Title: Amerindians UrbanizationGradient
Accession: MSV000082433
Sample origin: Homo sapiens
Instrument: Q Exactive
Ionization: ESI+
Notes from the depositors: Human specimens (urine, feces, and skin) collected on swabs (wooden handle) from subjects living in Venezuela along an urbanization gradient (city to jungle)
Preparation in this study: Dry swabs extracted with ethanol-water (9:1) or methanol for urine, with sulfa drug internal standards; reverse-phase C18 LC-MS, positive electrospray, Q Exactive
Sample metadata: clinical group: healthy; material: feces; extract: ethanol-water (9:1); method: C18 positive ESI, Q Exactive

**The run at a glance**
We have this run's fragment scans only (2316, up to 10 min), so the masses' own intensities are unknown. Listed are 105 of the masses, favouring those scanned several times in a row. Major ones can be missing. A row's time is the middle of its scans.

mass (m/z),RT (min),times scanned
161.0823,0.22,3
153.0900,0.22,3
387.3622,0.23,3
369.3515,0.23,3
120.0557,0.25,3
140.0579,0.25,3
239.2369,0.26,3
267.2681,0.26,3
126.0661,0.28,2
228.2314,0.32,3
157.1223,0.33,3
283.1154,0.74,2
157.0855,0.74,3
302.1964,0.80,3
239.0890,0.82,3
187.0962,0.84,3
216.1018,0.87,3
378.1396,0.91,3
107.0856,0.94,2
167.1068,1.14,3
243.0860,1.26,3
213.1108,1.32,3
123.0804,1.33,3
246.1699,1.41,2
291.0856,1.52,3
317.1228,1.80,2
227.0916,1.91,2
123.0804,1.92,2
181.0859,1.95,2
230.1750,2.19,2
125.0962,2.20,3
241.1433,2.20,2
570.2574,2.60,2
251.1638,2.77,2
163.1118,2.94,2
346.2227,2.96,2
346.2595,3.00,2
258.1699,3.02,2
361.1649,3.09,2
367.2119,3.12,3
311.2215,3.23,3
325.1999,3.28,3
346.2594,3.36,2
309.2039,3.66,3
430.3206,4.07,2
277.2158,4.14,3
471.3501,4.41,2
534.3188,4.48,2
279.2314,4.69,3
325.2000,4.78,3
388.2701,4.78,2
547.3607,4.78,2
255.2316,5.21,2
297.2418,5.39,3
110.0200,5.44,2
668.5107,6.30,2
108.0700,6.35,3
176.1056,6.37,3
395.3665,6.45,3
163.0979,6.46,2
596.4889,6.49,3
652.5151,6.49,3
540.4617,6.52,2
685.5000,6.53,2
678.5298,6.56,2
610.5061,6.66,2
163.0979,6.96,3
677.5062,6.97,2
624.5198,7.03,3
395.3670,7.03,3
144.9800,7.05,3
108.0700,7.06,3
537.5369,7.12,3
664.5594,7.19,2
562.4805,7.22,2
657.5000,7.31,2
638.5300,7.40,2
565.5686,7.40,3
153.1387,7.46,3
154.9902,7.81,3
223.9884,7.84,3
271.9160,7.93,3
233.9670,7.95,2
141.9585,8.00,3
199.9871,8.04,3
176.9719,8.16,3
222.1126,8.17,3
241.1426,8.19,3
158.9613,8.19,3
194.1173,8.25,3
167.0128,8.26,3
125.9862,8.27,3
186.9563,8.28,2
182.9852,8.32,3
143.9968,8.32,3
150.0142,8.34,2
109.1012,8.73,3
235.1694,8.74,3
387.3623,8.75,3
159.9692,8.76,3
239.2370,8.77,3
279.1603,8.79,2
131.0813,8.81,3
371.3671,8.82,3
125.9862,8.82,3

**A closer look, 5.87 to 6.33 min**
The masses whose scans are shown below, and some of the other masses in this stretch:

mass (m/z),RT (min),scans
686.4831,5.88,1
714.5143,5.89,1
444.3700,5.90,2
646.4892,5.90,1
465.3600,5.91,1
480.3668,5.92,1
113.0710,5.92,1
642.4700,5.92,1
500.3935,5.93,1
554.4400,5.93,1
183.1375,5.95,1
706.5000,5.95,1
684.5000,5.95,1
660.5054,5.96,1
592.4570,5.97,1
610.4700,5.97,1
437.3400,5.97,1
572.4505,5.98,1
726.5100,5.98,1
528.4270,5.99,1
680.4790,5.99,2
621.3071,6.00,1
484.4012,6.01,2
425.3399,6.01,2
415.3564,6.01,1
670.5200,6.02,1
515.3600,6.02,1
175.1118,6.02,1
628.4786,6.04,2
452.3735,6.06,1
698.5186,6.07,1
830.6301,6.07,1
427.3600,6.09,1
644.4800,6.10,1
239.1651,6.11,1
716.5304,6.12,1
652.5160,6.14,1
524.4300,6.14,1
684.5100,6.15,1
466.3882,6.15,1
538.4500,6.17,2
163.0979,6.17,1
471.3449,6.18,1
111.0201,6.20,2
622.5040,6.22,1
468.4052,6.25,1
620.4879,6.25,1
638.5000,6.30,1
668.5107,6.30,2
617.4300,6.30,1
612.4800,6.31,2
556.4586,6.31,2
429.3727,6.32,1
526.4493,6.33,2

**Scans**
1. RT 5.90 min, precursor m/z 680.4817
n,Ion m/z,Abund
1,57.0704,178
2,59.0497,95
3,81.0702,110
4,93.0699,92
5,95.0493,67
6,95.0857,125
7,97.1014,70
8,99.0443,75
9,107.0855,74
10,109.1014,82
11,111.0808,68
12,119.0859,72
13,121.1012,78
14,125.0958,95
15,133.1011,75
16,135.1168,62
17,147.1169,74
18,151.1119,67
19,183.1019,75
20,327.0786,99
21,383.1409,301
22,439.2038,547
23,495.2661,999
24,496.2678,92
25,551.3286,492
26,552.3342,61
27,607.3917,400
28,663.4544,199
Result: [M+NH4]+ of C42H63O4P, probably Tris(2,4-di-tert-butylphenyl)phosphate, CC(C)(C)c1ccc(OP(=O)(Oc2ccc(C(C)(C)C)cc2C(C)(C)C)Oc2ccc(C(C)(C)C)cc2C(C)(C)C)c(C(C)(C)C)c1. Estimated probability 0.81. Likely class: Organic phosphoric acids and derivatives.
Assigned peaks:
57.0704: C4H9+
59.0497: C3H7O+
81.0702: C6H9+
93.0699: C7H9+
95.0493: C6H7O+
95.0857: C7H11+
97.1014: C7H13+
107.0855: C8H11+
109.1014: C8H13+
111.0808: C7H11O+
119.0859: C9H11+
151.1119: C10H15O+
327.0786: C18H16O4P+
383.1409: C22H24O4P+
439.2038: C26H32O4P+
495.2661: C30H40O4P+ (C12H27N lost)
551.3286: C34H48O4P+ (C8H19N lost)
607.3917: C38H56O4P+ (C4H11N lost)
663.4544: C42H64O4P+ (NH3 lost)
Possible structures for C42H63O4P [M+NH4]+ (probability):
Tris(2,4-di-tert-butylphenyl)phosphate, CC(C)(C)c1ccc(OP(=O)(Oc2ccc(C(C)(C)C)cc2C(C)(C)C)Oc2ccc(C(C)(C)C)cc2C(C)(C)C)c(C(C)(C)C)c1 (0.81)
none of these (0.19)

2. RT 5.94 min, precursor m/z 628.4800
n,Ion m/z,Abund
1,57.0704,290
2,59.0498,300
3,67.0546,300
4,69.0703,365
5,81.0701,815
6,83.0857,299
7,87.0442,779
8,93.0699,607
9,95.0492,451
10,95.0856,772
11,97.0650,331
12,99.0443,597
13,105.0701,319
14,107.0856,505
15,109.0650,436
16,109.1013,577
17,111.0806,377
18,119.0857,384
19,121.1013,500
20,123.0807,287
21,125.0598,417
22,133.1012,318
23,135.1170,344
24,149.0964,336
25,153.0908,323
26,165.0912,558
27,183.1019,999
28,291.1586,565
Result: Best ion formula, uncertain: C35H66NO8+. Estimated probability 0.64.
Assigned peaks:
57.0704: C4H9+
59.0498: C3H7O+
67.0546: C5H7+
69.0703: C5H9+
81.0701: C6H9+
83.0857: C6H11+
87.0442: C4H7O2+
93.0699: C7H9+
95.0492: C6H7O+
95.0856: C7H11+
97.0650: C6H9O+
99.0443: C5H7O2+
105.0701: C8H9+
107.0856: C8H11+
109.0650: C7H9O+
109.1013: C8H13+
111.0806: C7H11O+
119.0857: C9H11+
125.0598: C7H9O2+
149.0964: C10H13O+
153.0908: C9H13O2+
165.0912: C10H13O2+
183.1019: C10H15O3+
291.1586: C17H23O4+

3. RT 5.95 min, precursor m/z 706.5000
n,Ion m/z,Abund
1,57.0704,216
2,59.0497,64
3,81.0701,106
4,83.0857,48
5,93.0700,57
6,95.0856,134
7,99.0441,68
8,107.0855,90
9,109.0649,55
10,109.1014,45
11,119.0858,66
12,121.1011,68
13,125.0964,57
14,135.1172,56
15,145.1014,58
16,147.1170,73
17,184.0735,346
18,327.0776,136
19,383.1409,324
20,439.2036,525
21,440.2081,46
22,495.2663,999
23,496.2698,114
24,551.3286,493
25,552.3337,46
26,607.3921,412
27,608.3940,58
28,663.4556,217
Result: By mass alone: 145.1014 C11H13+, 119.0858 C9H11+, 107.0855 C8H11+, 95.0856 C7H11+, 93.0700 C7H9+, 81.0701 C6H9+, 59.0497 C3H7O+, 57.0704 C4H9+.

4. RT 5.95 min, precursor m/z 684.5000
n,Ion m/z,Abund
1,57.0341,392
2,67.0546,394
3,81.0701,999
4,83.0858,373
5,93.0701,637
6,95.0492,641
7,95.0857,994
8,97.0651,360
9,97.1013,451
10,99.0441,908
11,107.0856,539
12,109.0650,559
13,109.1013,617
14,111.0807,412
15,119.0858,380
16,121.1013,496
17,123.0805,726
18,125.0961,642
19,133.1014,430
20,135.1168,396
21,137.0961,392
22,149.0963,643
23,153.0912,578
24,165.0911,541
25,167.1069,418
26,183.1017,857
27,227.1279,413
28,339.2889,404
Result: Best ion formula, uncertain: C38H70NO9+. Another ion of the same compound would help confirm this. Estimated probability 0.50.
Assigned peaks:
57.0341: C3H5O+
67.0546: C5H7+
81.0701: C6H9+
83.0858: C6H11+
93.0701: C7H9+
95.0492: C6H7O+
95.0857: C7H11+
97.0651: C6H9O+
97.1013: C7H13+
99.0441: C5H7O2+
107.0856: C8H11+
109.0650: C7H9O+
109.1013: C8H13+
111.0807: C7H11O+
119.0858: C9H11+
137.0961: C9H13O+
149.0963: C10H13O+
153.0912: C9H13O2+
165.0911: C10H13O2+
167.1069: C10H15O2+
183.1017: C10H15O3+
227.1279: C12H19O4+
339.2889: C21H39O3+

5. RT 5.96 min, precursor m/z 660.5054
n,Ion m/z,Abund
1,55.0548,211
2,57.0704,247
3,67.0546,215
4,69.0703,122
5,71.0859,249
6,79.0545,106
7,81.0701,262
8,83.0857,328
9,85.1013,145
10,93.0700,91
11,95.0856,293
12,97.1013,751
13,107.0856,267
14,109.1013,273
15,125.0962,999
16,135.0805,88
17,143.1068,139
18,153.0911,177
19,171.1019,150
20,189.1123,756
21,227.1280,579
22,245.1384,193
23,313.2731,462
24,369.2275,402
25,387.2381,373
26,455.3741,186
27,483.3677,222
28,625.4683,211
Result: Best ion formula, uncertain: C36H70NO9+.
Assigned peaks:
55.0548: C4H7+
57.0704: C4H9+
67.0546: C5H7+
69.0703: C5H9+
71.0859: C5H11+
79.0545: C6H7+
81.0701: C6H9+
83.0857: C6H11+
85.1013: C6H13+
93.0700: C7H9+
95.0856: C7H11+
97.1013: C7H13+
107.0856: C8H11+
109.1013: C8H13+
135.0805: C9H11O+
143.1068: C8H15O2+
153.0911: C9H13O2+
171.1019: C9H15O3+
189.1123: C9H17O4+
227.1280: C12H19O4+
245.1384: C12H21O5+
313.2731: C19H37O3+
387.2381: C20H35O7+
455.3741: C27H51O5+
483.3677: C28H51O6+ (C8H19NO3 lost)
625.4683: C36H65O8+ (H2O + NH3 lost)

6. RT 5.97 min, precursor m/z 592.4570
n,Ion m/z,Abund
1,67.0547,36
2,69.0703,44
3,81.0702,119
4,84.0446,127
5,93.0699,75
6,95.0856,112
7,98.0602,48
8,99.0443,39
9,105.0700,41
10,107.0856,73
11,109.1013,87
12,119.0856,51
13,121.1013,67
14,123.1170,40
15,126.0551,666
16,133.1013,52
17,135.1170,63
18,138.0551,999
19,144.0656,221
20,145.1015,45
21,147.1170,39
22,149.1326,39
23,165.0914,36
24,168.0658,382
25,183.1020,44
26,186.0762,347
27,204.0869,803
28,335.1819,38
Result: Best ion formula, uncertain: C35H62NO6+. Estimated probability 0.52.
Assigned peaks:
69.0703: C5H9+
81.0702: C6H9+
84.0446: C4H6NO+
93.0699: C7H9+
95.0856: C7H11+
98.0602: C5H8NO+
105.0700: C8H9+
107.0856: C8H11+
109.1013: C8H13+
119.0856: C9H11+
123.1170: C9H15+
126.0551: C6H8NO2+
138.0551: C7H8NO2+
144.0656: C6H10NO3+
145.1015: C11H13+
168.0658: C8H10NO3+
183.1020: C10H15O3+
186.0762: C8H12NO4+
204.0869: C8H14NO5+

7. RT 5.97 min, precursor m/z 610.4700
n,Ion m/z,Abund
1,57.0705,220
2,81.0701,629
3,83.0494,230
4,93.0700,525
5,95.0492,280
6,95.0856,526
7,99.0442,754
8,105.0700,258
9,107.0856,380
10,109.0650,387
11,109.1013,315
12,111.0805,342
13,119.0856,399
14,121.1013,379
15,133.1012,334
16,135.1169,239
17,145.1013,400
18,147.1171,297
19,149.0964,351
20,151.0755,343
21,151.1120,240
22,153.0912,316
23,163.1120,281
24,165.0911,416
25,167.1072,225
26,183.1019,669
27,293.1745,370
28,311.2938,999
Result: Best ion formula, uncertain: C35H64NO7+. This scan alone may not settle the call. Estimated probability 0.71.
Assigned peaks:
57.0705: C4H9+
81.0701: C6H9+
83.0494: C5H7O+
93.0700: C7H9+
95.0492: C6H7O+
95.0856: C7H11+
99.0442: C5H7O2+
105.0700: C8H9+
107.0856: C8H11+
109.0650: C7H9O+
109.1013: C8H13+
111.0805: C7H11O+
119.0856: C9H11+
145.1013: C11H13+
149.0964: C10H13O+
151.0755: C9H11O2+
151.1120: C10H15O+
153.0912: C9H13O2+
163.1120: C11H15O+
165.0911: C10H13O2+
167.1072: C10H15O2+
183.1019: C10H15O3+
293.1745: C17H25O4+
311.2938: C20H39O2+
Possible structures for C35H60O7 [M+NH4]+ (probability):
CCCCCCCCCCCCC(O)C1CCC(C(O)CCCCC(=O)CC2CCCC(CC3=CC(C)OC3=O)O2)O1 (0.12)
none of these (0.88)

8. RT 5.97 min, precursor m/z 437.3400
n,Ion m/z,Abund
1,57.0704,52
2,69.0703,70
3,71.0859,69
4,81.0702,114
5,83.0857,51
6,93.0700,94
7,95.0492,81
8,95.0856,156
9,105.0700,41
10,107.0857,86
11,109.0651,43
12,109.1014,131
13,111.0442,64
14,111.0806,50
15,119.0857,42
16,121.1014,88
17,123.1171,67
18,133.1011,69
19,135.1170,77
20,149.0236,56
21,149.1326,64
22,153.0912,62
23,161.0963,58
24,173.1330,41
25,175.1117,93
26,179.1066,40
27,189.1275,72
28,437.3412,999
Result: Best ion formula, uncertain: C30H45O2+. This scan alone may not settle the call. Estimated probability 0.88.
Assigned peaks:
57.0704: C4H9+
69.0703: C5H9+
71.0859: C5H11+
81.0702: C6H9+
83.0857: C6H11+
93.0700: C7H9+
95.0492: C6H7O+
95.0856: C7H11+
105.0700: C8H9+
107.0857: C8H11+
109.0651: C7H9O+
109.1014: C8H13+
111.0442: C6H7O2+
111.0806: C7H11O+
119.0857: C9H11+
123.1171: C9H15+
149.1326: C11H17+
153.0912: C9H13O2+
161.0963: C11H13O+
173.1330: C13H17+
175.1117: C12H15O+
179.1066: C11H15O2+
189.1275: C13H17O+
437.3412: C30H45O2+ precursor

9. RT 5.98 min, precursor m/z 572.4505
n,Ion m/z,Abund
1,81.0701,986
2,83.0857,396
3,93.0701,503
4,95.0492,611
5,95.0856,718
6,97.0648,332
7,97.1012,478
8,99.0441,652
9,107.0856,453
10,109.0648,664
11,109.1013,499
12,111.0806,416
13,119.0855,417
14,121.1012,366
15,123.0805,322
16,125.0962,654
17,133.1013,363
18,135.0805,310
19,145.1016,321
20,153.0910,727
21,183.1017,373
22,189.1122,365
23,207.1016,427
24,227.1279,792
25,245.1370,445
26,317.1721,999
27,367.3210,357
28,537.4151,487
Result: Ion C32H62NO7+, likely [M+NH4]+ of C32H58O7; structure open. Estimated probability 0.78.
Assigned peaks:
81.0701: C6H9+
83.0857: C6H11+
93.0701: C7H9+
95.0492: C6H7O+
95.0856: C7H11+
97.0648: C6H9O+
97.1012: C7H13+
99.0441: C5H7O2+
107.0856: C8H11+
109.0648: C7H9O+
109.1013: C8H13+
111.0806: C7H11O+
119.0855: C9H11+
135.0805: C9H11O+
145.1016: C11H13+
153.0910: C9H13O2+
183.1017: C10H15O3+
189.1122: C9H17O4+
207.1016: C12H15O3+
227.1279: C12H19O4+
367.3210: C23H43O3+
537.4151: C32H57O6+ (H2O + NH3 lost)

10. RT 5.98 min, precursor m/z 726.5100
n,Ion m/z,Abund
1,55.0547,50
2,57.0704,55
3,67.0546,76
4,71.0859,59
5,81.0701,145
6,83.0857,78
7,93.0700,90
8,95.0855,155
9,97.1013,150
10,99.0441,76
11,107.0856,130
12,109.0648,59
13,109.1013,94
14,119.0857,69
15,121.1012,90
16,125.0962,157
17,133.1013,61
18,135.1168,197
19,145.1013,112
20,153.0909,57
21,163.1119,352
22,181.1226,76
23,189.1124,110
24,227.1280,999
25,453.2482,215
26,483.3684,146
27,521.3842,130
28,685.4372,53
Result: Ion C40H72NO10+, likely [M+NH4]+ of C40H68O10; structure open. Estimated probability 0.81.
Assigned peaks:
55.0547: C4H7+
57.0704: C4H9+
67.0546: C5H7+
71.0859: C5H11+
81.0701: C6H9+
83.0857: C6H11+
93.0700: C7H9+
95.0855: C7H11+
97.1013: C7H13+
99.0441: C5H7O2+
107.0856: C8H11+
109.0648: C7H9O+
109.1013: C8H13+
119.0857: C9H11+
145.1013: C11H13+
153.0909: C9H13O2+
163.1119: C11H15O+
181.1226: C11H17O2+
189.1124: C9H17O4+
227.1280: C12H19O4+
453.2482: C24H37O8+
483.3684: C28H51O6+
521.3842: C31H53O6+

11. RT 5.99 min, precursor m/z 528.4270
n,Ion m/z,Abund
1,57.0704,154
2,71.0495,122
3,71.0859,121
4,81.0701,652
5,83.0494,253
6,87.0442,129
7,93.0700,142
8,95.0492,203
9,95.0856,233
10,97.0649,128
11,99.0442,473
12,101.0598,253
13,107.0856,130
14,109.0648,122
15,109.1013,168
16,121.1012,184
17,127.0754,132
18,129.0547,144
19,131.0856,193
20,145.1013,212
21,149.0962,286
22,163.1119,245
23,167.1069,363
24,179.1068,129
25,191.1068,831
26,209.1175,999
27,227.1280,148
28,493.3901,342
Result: Best ion formula, uncertain: C30H58NO6+. Estimated probability 0.59.
Assigned peaks:
57.0704: C4H9+
71.0495: C4H7O+
71.0859: C5H11+
81.0701: C6H9+
83.0494: C5H7O+
87.0442: C4H7O2+
93.0700: C7H9+
95.0492: C6H7O+
95.0856: C7H11+
97.0649: C6H9O+
99.0442: C5H7O2+
101.0598: C5H9O2+
107.0856: C8H11+
109.0648: C7H9O+
109.1013: C8H13+
127.0754: C7H11O2+
129.0547: C6H9O3+
131.0856: C10H11+
145.1013: C11H13+
149.0962: C10H13O+
163.1119: C11H15O+
167.1069: C10H15O2+
179.1068: C11H15O2+
191.1068: C12H15O2+
209.1175: C12H17O3+
227.1280: C12H19O4+
493.3901: C30H53O5+ (H2O + NH3 lost)

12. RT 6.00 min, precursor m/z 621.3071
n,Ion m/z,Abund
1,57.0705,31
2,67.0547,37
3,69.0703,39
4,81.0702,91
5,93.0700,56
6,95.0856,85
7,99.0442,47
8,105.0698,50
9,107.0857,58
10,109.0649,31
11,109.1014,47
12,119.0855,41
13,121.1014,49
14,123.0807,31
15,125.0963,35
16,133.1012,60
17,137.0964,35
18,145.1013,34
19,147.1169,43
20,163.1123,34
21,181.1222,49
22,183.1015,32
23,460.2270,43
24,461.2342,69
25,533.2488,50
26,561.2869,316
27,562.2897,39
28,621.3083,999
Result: Ion C37H41N4O5+, likely [M+H]+ of C37H40N4O5; structure open. This scan alone may not settle the call. Estimated probability 0.72.
Assigned peaks:
57.0705: C4H9+
67.0547: C5H7+
69.0703: C5H9+
81.0702: C6H9+
93.0700: C7H9+
95.0856: C7H11+
99.0442: C5H7O2+
105.0698: C8H9+
107.0857: C8H11+
109.0649: C7H9O+
109.1014: C8H13+
119.0855: C9H11+
137.0964: C9H13O+
145.1013: C11H13+
163.1123: C11H15O+
181.1222: C11H17O2+
183.1015: C10H15O3+
460.2270: C32H30NO2+ (C5H11N3O3 lost)
533.2488: C37H31N3O+•
561.2869: C35H37N4O3+ (C2H4O2 lost)
621.3083: C37H41N4O5+ precursor

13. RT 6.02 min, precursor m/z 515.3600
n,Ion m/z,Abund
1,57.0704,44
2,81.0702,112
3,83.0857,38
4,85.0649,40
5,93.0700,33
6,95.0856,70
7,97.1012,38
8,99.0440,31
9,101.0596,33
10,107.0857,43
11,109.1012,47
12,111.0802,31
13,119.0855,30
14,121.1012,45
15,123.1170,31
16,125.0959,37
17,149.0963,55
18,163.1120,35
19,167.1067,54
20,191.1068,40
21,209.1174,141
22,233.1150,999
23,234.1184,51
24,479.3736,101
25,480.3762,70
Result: By mass alone: 149.0963 C10H13O+, 95.0856 C7H11+, 81.0702 C6H9+.

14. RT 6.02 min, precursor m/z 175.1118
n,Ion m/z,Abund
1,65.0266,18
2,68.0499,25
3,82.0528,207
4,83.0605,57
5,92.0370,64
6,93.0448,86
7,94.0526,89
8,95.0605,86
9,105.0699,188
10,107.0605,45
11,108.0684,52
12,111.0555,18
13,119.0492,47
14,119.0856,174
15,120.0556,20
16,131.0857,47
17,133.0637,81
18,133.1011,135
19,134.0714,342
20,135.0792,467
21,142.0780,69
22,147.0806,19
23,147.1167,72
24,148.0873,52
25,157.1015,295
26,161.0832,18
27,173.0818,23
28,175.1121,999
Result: The ion is C12H15O+.

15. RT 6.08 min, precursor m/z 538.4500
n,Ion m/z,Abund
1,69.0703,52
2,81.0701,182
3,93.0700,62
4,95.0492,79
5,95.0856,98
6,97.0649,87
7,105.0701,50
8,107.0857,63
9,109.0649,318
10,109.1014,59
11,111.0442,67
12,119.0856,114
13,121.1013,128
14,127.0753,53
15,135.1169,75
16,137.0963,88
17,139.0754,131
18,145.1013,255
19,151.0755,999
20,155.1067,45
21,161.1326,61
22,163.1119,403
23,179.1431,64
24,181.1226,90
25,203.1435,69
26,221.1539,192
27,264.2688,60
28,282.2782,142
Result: Best ion formula, uncertain: C32H60NO5+. This scan alone may not settle the call. Estimated probability 0.76.
Assigned peaks:
69.0703: C5H9+
81.0701: C6H9+
93.0700: C7H9+
95.0492: C6H7O+
95.0856: C7H11+
97.0649: C6H9O+
105.0701: C8H9+
107.0857: C8H11+
109.0649: C7H9O+
109.1014: C8H13+
111.0442: C6H7O2+
119.0856: C9H11+
127.0753: C7H11O2+
137.0963: C9H13O+
139.0754: C8H11O2+
145.1013: C11H13+
151.0755: C9H11O2+
155.1067: C9H15O2+
161.1326: C12H17+
163.1119: C11H15O+
179.1431: C12H19O+
181.1226: C11H17O2+
203.1435: C14H19O+
221.1539: C14H21O2+
264.2688: C18H34N+
282.2782: C18H36NO+

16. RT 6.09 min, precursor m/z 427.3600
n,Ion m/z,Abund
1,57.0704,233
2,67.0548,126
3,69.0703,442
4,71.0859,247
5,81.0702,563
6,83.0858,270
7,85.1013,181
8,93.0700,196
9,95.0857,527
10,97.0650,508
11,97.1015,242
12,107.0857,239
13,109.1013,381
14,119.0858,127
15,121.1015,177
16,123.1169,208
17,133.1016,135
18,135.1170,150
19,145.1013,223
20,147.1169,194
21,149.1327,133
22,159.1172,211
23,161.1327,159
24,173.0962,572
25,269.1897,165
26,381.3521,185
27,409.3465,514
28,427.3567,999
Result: By mass alone: 161.1327 C12H17+, 159.1172 C12H15+, 149.1327 C11H17+, 145.1013 C11H13+, 123.1169 C9H15+, 119.0858 C9H11+, 109.1013 C8H13+, 107.0857 C8H11+, 97.1015 C7H13+, 97.0650 C6H9O+, 95.0857 C7H11+, 93.0700 C7H9+, 85.1013 C6H13+, 83.0858 C6H11+, 81.0702 C6H9+, 71.0859 C5H11+, 69.0703 C5H9+, 67.0548 C5H7+, 57.0704 C4H9+. Candidate ion formulas, none certain: C26H51O2S+ 0.12.

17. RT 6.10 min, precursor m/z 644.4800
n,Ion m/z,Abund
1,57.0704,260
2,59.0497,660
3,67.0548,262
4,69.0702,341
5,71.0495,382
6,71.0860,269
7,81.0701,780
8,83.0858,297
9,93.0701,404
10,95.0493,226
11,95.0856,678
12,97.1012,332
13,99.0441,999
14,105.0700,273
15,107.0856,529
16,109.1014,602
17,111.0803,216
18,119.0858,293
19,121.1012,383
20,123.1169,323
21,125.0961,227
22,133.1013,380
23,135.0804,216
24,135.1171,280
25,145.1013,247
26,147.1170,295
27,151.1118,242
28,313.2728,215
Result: Best ion formula, uncertain: C36H67O9+. What was isolated is the M+1 isotope of that ion. Estimated probability 0.57.

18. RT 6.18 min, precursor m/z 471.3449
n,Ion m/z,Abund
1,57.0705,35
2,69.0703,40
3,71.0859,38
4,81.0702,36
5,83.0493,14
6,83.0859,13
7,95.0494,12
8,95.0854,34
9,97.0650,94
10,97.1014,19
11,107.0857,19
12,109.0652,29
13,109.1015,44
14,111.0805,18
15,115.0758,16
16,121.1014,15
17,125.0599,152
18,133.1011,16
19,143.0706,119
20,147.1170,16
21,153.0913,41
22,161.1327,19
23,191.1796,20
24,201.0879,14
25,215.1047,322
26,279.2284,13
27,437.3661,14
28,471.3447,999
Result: Best ion formula, uncertain: C28H48NaO4+. Another ion of the same compound would help confirm this. Estimated probability 0.87.
Assigned peaks:
57.0705: C4H9+
69.0703: C5H9+
71.0859: C5H11+
81.0702: C6H9+
83.0493: C5H7O+
83.0859: C6H11+
95.0854: C7H11+
97.0650: C6H9O+
97.1014: C7H13+
107.0857: C8H11+
109.0652: C7H9O+
109.1015: C8H13+
111.0805: C7H11O+
115.0758: C6H11O2+
125.0599: C7H9O2+
143.0706: C7H11O3+
153.0913: C9H13O2+
161.1327: C12H17+
191.1796: C14H23+
201.0879: C11H14NaO2+
215.1047: C12H16NaO2+
279.2284: C16H32NaO2+ (C12H16O2 lost)
471.3447: C28H48NaO4+ precursor

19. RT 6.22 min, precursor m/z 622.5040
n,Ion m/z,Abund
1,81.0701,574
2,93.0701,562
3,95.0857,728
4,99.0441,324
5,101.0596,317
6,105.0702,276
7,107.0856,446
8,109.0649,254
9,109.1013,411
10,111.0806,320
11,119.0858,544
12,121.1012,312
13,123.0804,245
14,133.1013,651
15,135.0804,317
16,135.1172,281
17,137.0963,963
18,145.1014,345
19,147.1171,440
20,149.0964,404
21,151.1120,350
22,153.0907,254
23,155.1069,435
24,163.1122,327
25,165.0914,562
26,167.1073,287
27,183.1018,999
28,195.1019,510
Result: Best ion formula, uncertain: C37H68NO6+. Estimated probability 0.53.
Assigned peaks:
81.0701: C6H9+
93.0701: C7H9+
95.0857: C7H11+
99.0441: C5H7O2+
101.0596: C5H9O2+
105.0702: C8H9+
107.0856: C8H11+
109.0649: C7H9O+
109.1013: C8H13+
111.0806: C7H11O+
119.0858: C9H11+
135.0804: C9H11O+
137.0963: C9H13O+
145.1014: C11H13+
149.0964: C10H13O+
151.1120: C10H15O+
153.0907: C9H13O2+
155.1069: C9H15O2+
163.1122: C11H15O+
165.0914: C10H13O2+
167.1073: C10H15O2+
183.1018: C10H15O3+
195.1019: C11H15O3+

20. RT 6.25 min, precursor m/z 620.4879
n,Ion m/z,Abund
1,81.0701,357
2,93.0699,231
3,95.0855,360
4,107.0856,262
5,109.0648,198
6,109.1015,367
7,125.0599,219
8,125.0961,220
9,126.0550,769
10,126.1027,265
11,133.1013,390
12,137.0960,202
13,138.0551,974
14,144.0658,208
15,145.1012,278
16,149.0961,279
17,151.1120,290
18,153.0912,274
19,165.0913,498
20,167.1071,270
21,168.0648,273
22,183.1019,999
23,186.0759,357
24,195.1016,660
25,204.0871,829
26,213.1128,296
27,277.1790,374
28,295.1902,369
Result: Best ion formula, uncertain: C37H66NO6+. Estimated probability 0.56.
Assigned peaks:
81.0701: C6H9+
93.0699: C7H9+
95.0855: C7H11+
107.0856: C8H11+
109.0648: C7H9O+
109.1015: C8H13+
125.0599: C7H9O2+
126.0550: C6H8NO2+
137.0960: C9H13O+
138.0551: C7H8NO2+
144.0658: C6H10NO3+
145.1012: C11H13+
149.0961: C10H13O+
151.1120: C10H15O+
153.0912: C9H13O2+
165.0913: C10H13O2+
167.1071: C10H15O2+
168.0648: C8H10NO3+
183.1019: C10H15O3+
186.0759: C8H12NO4+
195.1016: C11H15O3+
204.0871: C8H14NO5+
213.1128: C11H17O4+
277.1790: C17H25O3+
295.1902: C17H27O4+

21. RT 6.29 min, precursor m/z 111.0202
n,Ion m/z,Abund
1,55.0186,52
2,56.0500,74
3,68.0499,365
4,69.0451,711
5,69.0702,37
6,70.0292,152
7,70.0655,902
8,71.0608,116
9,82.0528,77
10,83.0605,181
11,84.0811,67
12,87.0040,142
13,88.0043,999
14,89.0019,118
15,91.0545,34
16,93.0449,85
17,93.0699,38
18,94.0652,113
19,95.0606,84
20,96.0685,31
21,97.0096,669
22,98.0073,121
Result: By mass alone: 55.0186 C3H3O+.

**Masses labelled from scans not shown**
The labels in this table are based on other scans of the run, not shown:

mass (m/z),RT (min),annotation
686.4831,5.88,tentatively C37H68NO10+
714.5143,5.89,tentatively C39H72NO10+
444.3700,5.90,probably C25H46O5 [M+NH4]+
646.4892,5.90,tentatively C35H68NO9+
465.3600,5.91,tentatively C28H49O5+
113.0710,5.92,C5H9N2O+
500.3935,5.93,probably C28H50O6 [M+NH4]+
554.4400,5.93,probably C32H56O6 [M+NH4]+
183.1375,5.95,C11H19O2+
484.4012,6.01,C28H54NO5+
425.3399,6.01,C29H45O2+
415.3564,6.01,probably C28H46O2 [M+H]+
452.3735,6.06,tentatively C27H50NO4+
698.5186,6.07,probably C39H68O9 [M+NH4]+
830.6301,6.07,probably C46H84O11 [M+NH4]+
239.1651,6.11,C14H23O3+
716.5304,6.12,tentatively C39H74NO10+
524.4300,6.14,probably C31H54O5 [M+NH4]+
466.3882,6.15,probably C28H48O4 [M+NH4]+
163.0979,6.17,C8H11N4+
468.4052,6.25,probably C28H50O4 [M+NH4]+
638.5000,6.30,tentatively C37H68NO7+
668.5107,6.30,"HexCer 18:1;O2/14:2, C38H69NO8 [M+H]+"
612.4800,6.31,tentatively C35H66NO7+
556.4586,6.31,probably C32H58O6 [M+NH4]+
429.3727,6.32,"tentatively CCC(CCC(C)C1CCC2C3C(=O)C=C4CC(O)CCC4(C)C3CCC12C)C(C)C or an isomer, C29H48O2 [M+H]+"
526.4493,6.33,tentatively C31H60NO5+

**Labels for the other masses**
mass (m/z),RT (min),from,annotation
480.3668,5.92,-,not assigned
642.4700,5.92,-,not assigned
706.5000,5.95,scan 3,not assigned
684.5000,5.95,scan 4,tentatively C38H70NO9+
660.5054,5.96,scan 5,tentatively C36H70NO9+
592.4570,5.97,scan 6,tentatively C35H62NO6+
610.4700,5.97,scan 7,tentatively C35H64NO7+
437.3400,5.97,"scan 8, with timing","tentatively C30H45O2+, though it may just be [M+Na]+ of the molecule that gives 415.3564 (C28H46O2)"
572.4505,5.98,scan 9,probably C32H58O7 [M+NH4]+
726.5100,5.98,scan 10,probably C40H68O10 [M+NH4]+
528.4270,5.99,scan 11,tentatively C30H58NO6+
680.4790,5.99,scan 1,"likely Tris(2,4-di-tert-butylphenyl)phosphate, C42H63O4P [M+NH4]+, usually a lab contaminant"
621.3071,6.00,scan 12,probably C37H40N4O5 [M+H]+
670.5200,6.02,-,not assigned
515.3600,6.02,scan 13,not assigned
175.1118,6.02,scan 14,probably C12H15O+
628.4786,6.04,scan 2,tentatively C35H66NO8+
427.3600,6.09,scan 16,not assigned
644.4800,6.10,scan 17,perhaps an isotope peak of C36H67O9+
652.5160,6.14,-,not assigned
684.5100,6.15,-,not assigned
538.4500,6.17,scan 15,tentatively C32H60NO5+
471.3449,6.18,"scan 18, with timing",probably [M+Na]+ of the molecule that gives 466.3882 (C28H48O4)
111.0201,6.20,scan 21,not assigned
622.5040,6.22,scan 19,tentatively C37H68NO6+
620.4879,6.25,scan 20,tentatively C37H66NO6+
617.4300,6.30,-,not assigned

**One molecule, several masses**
- At 6.15 min, 2 masses probably come from one molecule, C28H48O4: 466.3882 [M+NH4]+ and 471.3449 [M+Na]+.